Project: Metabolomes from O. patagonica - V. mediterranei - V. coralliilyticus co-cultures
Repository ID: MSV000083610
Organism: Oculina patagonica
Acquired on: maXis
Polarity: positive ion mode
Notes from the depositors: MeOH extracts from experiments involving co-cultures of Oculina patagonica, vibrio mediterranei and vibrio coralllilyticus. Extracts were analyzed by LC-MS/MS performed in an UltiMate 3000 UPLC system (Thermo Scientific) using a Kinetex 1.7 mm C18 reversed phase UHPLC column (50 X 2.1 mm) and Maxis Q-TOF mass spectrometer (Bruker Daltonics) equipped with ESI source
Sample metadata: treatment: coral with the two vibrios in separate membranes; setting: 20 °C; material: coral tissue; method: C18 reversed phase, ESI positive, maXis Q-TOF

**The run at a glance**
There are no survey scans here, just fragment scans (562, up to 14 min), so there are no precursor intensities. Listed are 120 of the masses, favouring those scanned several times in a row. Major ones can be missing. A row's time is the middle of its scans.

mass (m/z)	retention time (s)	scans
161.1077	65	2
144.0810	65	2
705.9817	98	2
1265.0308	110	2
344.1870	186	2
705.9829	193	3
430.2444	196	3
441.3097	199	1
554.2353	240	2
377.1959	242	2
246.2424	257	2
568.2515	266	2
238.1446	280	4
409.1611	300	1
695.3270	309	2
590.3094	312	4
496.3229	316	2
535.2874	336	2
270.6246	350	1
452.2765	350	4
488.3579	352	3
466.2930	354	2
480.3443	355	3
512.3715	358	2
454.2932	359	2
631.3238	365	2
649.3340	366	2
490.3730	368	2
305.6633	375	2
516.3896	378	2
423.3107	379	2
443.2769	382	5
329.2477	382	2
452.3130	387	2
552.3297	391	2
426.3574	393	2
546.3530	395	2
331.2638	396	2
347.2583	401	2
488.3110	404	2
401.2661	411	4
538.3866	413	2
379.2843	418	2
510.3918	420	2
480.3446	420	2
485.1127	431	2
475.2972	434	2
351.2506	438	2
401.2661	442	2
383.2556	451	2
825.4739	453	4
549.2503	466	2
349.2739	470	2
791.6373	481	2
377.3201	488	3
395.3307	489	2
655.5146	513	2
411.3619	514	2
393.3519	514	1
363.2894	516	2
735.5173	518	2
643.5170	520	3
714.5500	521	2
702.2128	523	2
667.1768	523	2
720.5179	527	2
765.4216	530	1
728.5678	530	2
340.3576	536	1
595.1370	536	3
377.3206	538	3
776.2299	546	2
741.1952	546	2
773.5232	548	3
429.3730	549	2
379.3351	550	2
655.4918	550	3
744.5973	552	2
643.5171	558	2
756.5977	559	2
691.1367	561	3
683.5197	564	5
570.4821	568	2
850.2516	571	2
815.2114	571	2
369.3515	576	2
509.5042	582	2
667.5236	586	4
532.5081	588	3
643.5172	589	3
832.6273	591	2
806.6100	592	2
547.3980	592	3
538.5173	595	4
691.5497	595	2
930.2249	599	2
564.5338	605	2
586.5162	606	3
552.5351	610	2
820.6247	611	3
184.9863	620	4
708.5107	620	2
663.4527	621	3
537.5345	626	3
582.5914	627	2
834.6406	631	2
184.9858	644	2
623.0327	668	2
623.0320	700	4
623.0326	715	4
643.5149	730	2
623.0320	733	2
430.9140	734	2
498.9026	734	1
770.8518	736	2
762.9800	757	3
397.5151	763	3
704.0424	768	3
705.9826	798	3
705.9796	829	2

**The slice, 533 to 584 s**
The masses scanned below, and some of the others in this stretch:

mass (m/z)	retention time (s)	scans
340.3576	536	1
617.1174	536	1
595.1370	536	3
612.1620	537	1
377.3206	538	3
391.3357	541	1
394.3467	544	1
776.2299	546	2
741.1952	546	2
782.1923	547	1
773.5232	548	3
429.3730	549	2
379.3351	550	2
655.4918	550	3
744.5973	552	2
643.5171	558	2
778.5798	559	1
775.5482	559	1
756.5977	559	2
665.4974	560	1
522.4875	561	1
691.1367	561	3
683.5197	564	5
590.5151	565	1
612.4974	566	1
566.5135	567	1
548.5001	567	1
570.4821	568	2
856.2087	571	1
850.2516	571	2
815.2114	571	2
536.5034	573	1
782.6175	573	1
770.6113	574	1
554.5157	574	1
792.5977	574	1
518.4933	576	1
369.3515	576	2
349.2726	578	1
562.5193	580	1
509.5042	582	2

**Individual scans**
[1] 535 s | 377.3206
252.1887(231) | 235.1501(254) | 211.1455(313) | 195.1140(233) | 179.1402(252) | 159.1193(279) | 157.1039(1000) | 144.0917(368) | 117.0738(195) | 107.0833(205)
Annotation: Ion formula probably C28H41+. A better scan would help confirm this. Much of the strong signal is not assigned to this ion.

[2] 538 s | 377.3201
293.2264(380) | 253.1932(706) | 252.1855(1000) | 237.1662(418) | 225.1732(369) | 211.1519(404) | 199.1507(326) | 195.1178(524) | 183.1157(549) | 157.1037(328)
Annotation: Ion formula probably C28H41+. This ion alone may not settle the call.

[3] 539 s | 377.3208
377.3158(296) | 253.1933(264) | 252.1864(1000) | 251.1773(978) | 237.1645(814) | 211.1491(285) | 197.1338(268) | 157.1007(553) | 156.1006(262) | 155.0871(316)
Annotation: Ion formula probably C28H41+. (p = 0.73).
Annotated peaks: 253.1933 C19H25+; 237.1645 C18H21+; 211.1491 C16H19+; 197.1338 C15H17+; 157.1007 C12H13+
Possible structures (probability): CC(C)C(C)C=CC(C)C1CC=C2C3=C(CCC21C)C1(C)CCC(O)CC1=CC3 as [M+H-H2O]+ 8%; CC(C)C(C)C=CC(C)C1CCC2C3=CC=C4C=CCCC4(C)C3=CCC21C as [M+H]+ 7%; none of these 85%

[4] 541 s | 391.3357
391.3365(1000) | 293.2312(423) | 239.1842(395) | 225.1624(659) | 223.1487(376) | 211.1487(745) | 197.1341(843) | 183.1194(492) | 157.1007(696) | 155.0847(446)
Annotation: Ranked ion formulas (unconfirmed): C29H43+ 0.55. If C29H43+: peaks explained: 225.1624 C17H21+, 223.1487 C17H19+, 211.1487 C16H19+, 197.1341 C15H17+, 157.1007 C12H13+, 155.0847 C12H11+.

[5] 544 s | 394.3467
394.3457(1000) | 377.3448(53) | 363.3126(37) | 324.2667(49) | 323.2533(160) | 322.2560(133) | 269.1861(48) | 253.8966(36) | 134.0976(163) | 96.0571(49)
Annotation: Tentatively DODPA, CC(C)(C)CC(C)(C)c1ccc(Nc2ccc(C(C)(C)CC(C)(C)C)cc2)cc1 or a related isomer (C28H43N, [M+H]+).

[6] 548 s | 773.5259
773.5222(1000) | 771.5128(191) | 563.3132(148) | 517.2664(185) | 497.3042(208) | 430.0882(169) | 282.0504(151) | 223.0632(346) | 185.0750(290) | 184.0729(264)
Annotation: Unknown.

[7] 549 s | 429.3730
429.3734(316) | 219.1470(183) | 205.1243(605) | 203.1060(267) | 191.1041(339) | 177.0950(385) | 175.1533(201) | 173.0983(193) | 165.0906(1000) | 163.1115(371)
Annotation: Ion formula C29H49O2+; adduct and structure open.

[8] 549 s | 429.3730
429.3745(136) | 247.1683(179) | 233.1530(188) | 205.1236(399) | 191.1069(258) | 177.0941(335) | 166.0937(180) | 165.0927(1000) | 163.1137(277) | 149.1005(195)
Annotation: Ion formula C29H49O2+; adduct and structure open. Much of the strong signal is not assigned to this ion.

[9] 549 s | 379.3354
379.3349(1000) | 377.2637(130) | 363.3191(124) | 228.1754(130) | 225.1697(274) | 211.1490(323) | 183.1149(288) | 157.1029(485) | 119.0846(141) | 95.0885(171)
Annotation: Ion formula probably C28H43+. Much of the strong signal is not assigned to this ion.

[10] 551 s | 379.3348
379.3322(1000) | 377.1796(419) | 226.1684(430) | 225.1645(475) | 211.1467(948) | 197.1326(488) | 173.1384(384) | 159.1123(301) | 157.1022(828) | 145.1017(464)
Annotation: Ranked ion formulas (unconfirmed): C28H43+ 0.33. Low-mass fragments fit 173.1384 C7H17N4O+, 157.1022 C12H13+, 145.1017 C11H13+.

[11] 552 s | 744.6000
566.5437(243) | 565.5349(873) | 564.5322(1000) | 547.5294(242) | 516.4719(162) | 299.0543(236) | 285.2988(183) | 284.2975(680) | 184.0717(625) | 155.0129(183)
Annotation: Not annotated.

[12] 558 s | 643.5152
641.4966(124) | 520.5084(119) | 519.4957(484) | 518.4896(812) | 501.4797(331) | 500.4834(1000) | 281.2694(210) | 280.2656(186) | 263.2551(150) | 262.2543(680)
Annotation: Tentatively CCCCCCCCCC=CCCC=CC(O)C(COP(=O)(O)CCN)NC(=O)CCCCCCCCCCCCCCC or a related isomer (C36H71N2O5P, [M+H]+). (p = 0.50).
Annotated peaks: 520.5084 C34H66NO2+; 500.4834 C34H62NO+; 280.2656 C18H34NO+; 262.2543 C18H32N+
Possible structures for C36H71N2O5P [M+H]+ (probability): CCCCCCCCCC=CCCC=CC(O)C(COP(=O)(O)CCN)NC(=O)CCCCCCCCCCCCCCC 25%; none of these 75%

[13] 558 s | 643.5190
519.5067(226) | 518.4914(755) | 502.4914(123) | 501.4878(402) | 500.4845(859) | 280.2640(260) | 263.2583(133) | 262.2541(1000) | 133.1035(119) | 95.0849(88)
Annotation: Likely formula C36H71N2O5P ([M+H]+, ion C36H72N2O5P+). (p = 0.85).
Annotated peaks: 518.4914 C34H64NO2+; 500.4845 C34H62NO+; 280.2640 C18H34NO+; 262.2541 C18H32N+; 95.0849 C7H11+
Possible structures for C36H71N2O5P [M+H]+ (probability): CCCCCCCCCC=CCCC=CC(O)C(COP(=O)(O)CCN)NC(=O)CCCCCCCCCCCCCCC 24%; none of these 76%

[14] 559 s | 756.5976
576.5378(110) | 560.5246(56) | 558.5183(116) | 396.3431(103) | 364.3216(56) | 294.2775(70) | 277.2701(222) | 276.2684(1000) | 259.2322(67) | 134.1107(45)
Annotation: Likely formula C43H81NO9 ([M+H]+, ion C43H82NO9+). (p = 0.92).
Annotated peaks: 576.5378 C37H70NO3+; 560.5246 C33H70NO5+; 364.3216 C23H42NO2+; 294.2775 C19H36NO+; 276.2684 C19H34N+

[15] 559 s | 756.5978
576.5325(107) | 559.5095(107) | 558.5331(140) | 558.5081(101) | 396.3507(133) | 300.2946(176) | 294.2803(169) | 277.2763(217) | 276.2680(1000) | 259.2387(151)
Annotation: Probably HexCer 37:2;O3, C43H81NO9, as [M+H]+. (p = 0.75).
Annotated peaks: 576.5325 C37H70NO3+; 559.5095 C37H67O3+; 558.5081 C33H68NO5+; 396.3507 C24H46NO3+; 294.2803 C19H36NO+; 276.2680 C19H34N+

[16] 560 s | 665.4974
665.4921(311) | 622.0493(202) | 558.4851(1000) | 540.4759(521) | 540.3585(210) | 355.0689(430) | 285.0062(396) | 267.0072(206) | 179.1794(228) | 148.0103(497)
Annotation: Elutes with scan 12, and the two masses fit one molecule, C36H71N2O5P, as [M+H]+ there and [M+Na]+ here. So this ion is probably C36H71N2NaO5P+.

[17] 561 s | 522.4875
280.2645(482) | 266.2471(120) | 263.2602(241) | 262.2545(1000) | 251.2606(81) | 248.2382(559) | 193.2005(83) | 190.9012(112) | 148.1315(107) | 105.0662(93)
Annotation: A weak lead: Cer 33:2;O2, C33H63NO3, [M+H]+. (p = 0.58).
Annotated peaks: 280.2645 C18H34NO+; 266.2471 C17H32NO+; 262.2545 C18H32N+; 248.2382 C17H30N+

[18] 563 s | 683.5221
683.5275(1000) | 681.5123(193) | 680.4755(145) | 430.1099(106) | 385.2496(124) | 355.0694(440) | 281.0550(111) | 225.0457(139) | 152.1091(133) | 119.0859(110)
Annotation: Low-mass fragments fit 119.0859 C9H11+.

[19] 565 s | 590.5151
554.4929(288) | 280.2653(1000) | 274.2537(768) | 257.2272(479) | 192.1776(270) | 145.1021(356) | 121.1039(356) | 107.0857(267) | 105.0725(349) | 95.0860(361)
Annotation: Ion formula probably C37H68NO4+. (p = 0.83).
Annotated peaks: 554.4929 C37H64NO2+ loss of 2 H2O; 280.2653 C18H34NO+; 274.2537 C19H32N+; 257.2272 C19H29+; 145.1021 C11H13+; 107.0857 C8H11+; 95.0860 C7H11+

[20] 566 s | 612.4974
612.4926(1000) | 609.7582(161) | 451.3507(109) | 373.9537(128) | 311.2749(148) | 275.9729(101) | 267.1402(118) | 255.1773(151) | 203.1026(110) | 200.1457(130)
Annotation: Ion formula probably C37H67NNaO4+. This ion alone may not settle the call.

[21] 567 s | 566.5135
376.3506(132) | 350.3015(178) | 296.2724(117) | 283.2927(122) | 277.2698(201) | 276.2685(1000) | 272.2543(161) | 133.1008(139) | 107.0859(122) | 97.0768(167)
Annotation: Ion formula probably C35H68NO4+. (p = 0.83).
Annotated peaks: 276.2685 C19H34N+; 133.1008 C10H13+; 107.0859 C8H11+

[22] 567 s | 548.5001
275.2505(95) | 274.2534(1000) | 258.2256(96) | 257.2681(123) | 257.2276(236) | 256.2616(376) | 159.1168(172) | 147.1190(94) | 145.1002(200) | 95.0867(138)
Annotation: Likely formula C35H65NO3 ([M+H]+, ion C35H66NO3+). (p = 0.94).
Annotated peaks: 274.2534 C19H32N+; 257.2276 C19H29+; 256.2616 C16H34NO+; 159.1168 C12H15+; 145.1002 C11H13+; 95.0867 C7H11+

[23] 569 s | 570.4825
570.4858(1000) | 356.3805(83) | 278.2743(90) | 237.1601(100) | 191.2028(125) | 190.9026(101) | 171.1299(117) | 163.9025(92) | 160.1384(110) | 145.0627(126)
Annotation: Appears at about the same time as scan 22, and the two masses fit one molecule, C35H65NO3, as [M+H]+ there and [M+Na]+ here. So this ion is probably C35H65NNaO3+.

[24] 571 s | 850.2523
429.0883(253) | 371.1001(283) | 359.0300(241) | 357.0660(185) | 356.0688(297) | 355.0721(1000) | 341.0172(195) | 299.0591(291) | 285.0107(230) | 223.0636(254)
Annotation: Likely siloxane background ion. (p = 0.95)

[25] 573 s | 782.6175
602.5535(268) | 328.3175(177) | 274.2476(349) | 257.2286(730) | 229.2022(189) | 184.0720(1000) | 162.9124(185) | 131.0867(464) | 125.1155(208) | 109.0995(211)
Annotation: Losses from the precursor: C6H12O6 to 602.5535. Low-mass fragments fit 131.0867 C10H11+.

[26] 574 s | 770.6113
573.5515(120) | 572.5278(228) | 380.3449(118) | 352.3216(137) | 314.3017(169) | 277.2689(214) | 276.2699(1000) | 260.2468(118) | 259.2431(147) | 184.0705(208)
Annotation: A weak lead: HexCer 38:2;O3, C44H83NO9, [M+H]+. (p = 0.58).
Annotated peaks: 572.5278 C34H70NO5+; 352.3216 C22H42NO2+; 276.2699 C19H34N+; 259.2431 C19H31+

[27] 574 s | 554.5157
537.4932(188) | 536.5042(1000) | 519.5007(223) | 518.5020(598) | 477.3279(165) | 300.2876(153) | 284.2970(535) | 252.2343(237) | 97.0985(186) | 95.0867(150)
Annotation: Probably Cer 34:1;O3, C34H67NO4, as [M+H]+.

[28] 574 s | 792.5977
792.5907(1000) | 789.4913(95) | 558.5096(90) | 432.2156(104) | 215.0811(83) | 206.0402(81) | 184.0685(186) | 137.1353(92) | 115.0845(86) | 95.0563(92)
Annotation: Appears at about the same time as scan 26, and together they fit one molecule, C44H83NO9, as [M+H]+ there and [M+Na]+ here. So this ion is probably C44H83NNaO9+.

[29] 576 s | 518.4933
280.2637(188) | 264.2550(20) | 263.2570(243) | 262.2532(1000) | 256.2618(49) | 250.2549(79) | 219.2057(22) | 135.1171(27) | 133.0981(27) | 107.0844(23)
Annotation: Likely formula C34H65NO3 ([M+H-H2O]+, ion C34H64NO2+). (p = 0.96).
Annotated peaks: 280.2637 C18H34NO+; 262.2532 C18H32N+; 256.2618 C16H34NO+; 250.2549 C17H32N+

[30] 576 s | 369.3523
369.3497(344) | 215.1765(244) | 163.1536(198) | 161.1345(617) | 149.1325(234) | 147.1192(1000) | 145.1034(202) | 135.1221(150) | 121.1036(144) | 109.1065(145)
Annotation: Ion formula probably C27H45+. Much of the strong signal is not assigned to this ion.

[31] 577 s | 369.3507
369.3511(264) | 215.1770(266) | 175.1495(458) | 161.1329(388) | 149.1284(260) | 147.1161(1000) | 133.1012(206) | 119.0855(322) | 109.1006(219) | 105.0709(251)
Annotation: Ion formula C27H45+; adduct and structure open. (p = 1.00).
Annotated peaks: 369.3511 precursor; 175.1495 C13H19+; 161.1329 C12H17+; 147.1161 C11H15+; 133.1012 C10H13+; 119.0855 C9H11+; 109.1006 C8H13+; 105.0709 C8H9+

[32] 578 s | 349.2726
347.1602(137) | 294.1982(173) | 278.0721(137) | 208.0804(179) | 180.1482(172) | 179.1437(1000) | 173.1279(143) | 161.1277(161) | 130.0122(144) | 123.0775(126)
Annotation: Ion formula probably C22H37O3+. Much of the strong signal is not assigned to this ion.

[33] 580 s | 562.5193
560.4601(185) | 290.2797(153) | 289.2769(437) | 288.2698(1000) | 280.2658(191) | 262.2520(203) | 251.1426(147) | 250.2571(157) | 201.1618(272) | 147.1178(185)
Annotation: Likely formula C36H67NO3 ([M+H]+, ion C36H68NO3+). (p = 0.82).
Annotated peaks: 288.2698 C20H34N+; 280.2658 C18H34NO+; 262.2520 C18H32N+; 147.1178 C11H15+

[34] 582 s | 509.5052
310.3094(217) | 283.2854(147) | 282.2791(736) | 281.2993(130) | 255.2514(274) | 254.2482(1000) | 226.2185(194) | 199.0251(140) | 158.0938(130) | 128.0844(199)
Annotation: Tentatively N-[2-(tetradecanoylamino)ethyl]hexadecanamide, CCCCCCCCCCCCCCCC(=O)NCCNC(=O)CCCCCCCCCCCCC or a related isomer (C32H64N2O2, [M+H]+). A better scan would help confirm this. (p = 0.68).
Annotated peaks: 310.3094 C20H40NO+; 282.2791 C18H36NO+; 254.2482 C16H32NO+; 226.2185 C14H28NO+

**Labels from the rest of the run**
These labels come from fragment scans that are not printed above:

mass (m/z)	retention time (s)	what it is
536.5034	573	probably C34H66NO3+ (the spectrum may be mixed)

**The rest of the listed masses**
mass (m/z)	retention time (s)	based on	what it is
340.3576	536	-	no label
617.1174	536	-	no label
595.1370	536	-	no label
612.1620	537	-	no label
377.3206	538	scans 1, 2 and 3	tentatively C28H41+ (the spectrum may be mixed)
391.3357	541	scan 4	no label
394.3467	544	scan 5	tentatively DODPA or an isomer, C28H43N [M+H]+, usually a lab contaminant
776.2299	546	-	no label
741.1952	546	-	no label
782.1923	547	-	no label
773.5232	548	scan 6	no label
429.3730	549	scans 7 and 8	probably C29H49O2+
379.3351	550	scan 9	tentatively C28H43+ (the spectrum may be mixed)
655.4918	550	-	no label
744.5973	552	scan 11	no label
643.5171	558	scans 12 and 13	tentatively CCCCCCCCCC=CCCC=CC(O)C(COP(=O)(O)CCN)NC(=O)CCCCCCCCCCCCCCC or an isomer, C36H71N2O5P [M+H]+
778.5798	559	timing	probably [M+Na]+ of the molecule that gives 756.5977 (likely HexCer 37:2;O3)
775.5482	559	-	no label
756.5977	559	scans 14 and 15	likely HexCer 37:2;O3, C43H81NO9 [M+H]+
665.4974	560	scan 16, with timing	probably [M+Na]+ of the molecule that gives 643.5171 (C36H71N2O5P)
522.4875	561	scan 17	tentatively Cer 33:2;O2, C33H63NO3 [M+H]+
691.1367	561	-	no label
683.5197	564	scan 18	no label
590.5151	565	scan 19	tentatively C37H68NO4+
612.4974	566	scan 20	tentatively C37H67NNaO4+
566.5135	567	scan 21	tentatively C35H68NO4+
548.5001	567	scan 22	probably C35H65NO3 [M+H]+
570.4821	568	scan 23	probably C35H65NNaO3+
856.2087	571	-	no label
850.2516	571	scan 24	probably a siloxane background ion
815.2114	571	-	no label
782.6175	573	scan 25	no label
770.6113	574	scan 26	tentatively HexCer 38:2;O3, C44H83NO9 [M+H]+
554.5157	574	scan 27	likely Cer 34:1;O3, C34H67NO4 [M+H]+
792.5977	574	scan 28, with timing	probably [M+Na]+ of the molecule that gives 770.6113 (tentatively HexCer 38:2;O3)
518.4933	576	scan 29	probably C34H65NO3 [M+H-H2O]+
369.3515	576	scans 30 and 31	tentatively C27H45+ (the spectrum may be mixed)
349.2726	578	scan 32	tentatively C22H37O3+ (the spectrum may be mixed)
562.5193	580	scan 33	probably C36H67NO3 [M+H]+
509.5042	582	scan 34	tentatively N-[2-(tetradecanoylamino)ethyl]hexadecanamide or an isomer, C32H64N2O2 [M+H]+, usually a lab contaminant

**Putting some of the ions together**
- At 558 s, 2 masses probably come from one molecule, tentatively CCCCCCCCCC=CCCC=CC(O)C(COP(=O)(O)CCN)NC(=O)CCCCCCCCCCCCCCC or an isomer (C36H71N2O5P): 643.5171 [M+H]+ and 665.4974 [M+Na]+.
- At 559 s, 2 masses probably come from one molecule, likely HexCer 37:2;O3 (C43H81NO9): 756.5977 [M+H]+ and 778.5798 [M+Na]+.
- At 574 s, 2 masses probably come from one molecule, tentatively HexCer 38:2;O3 (C44H83NO9): 770.6113 [M+H]+ and 792.5977 [M+Na]+.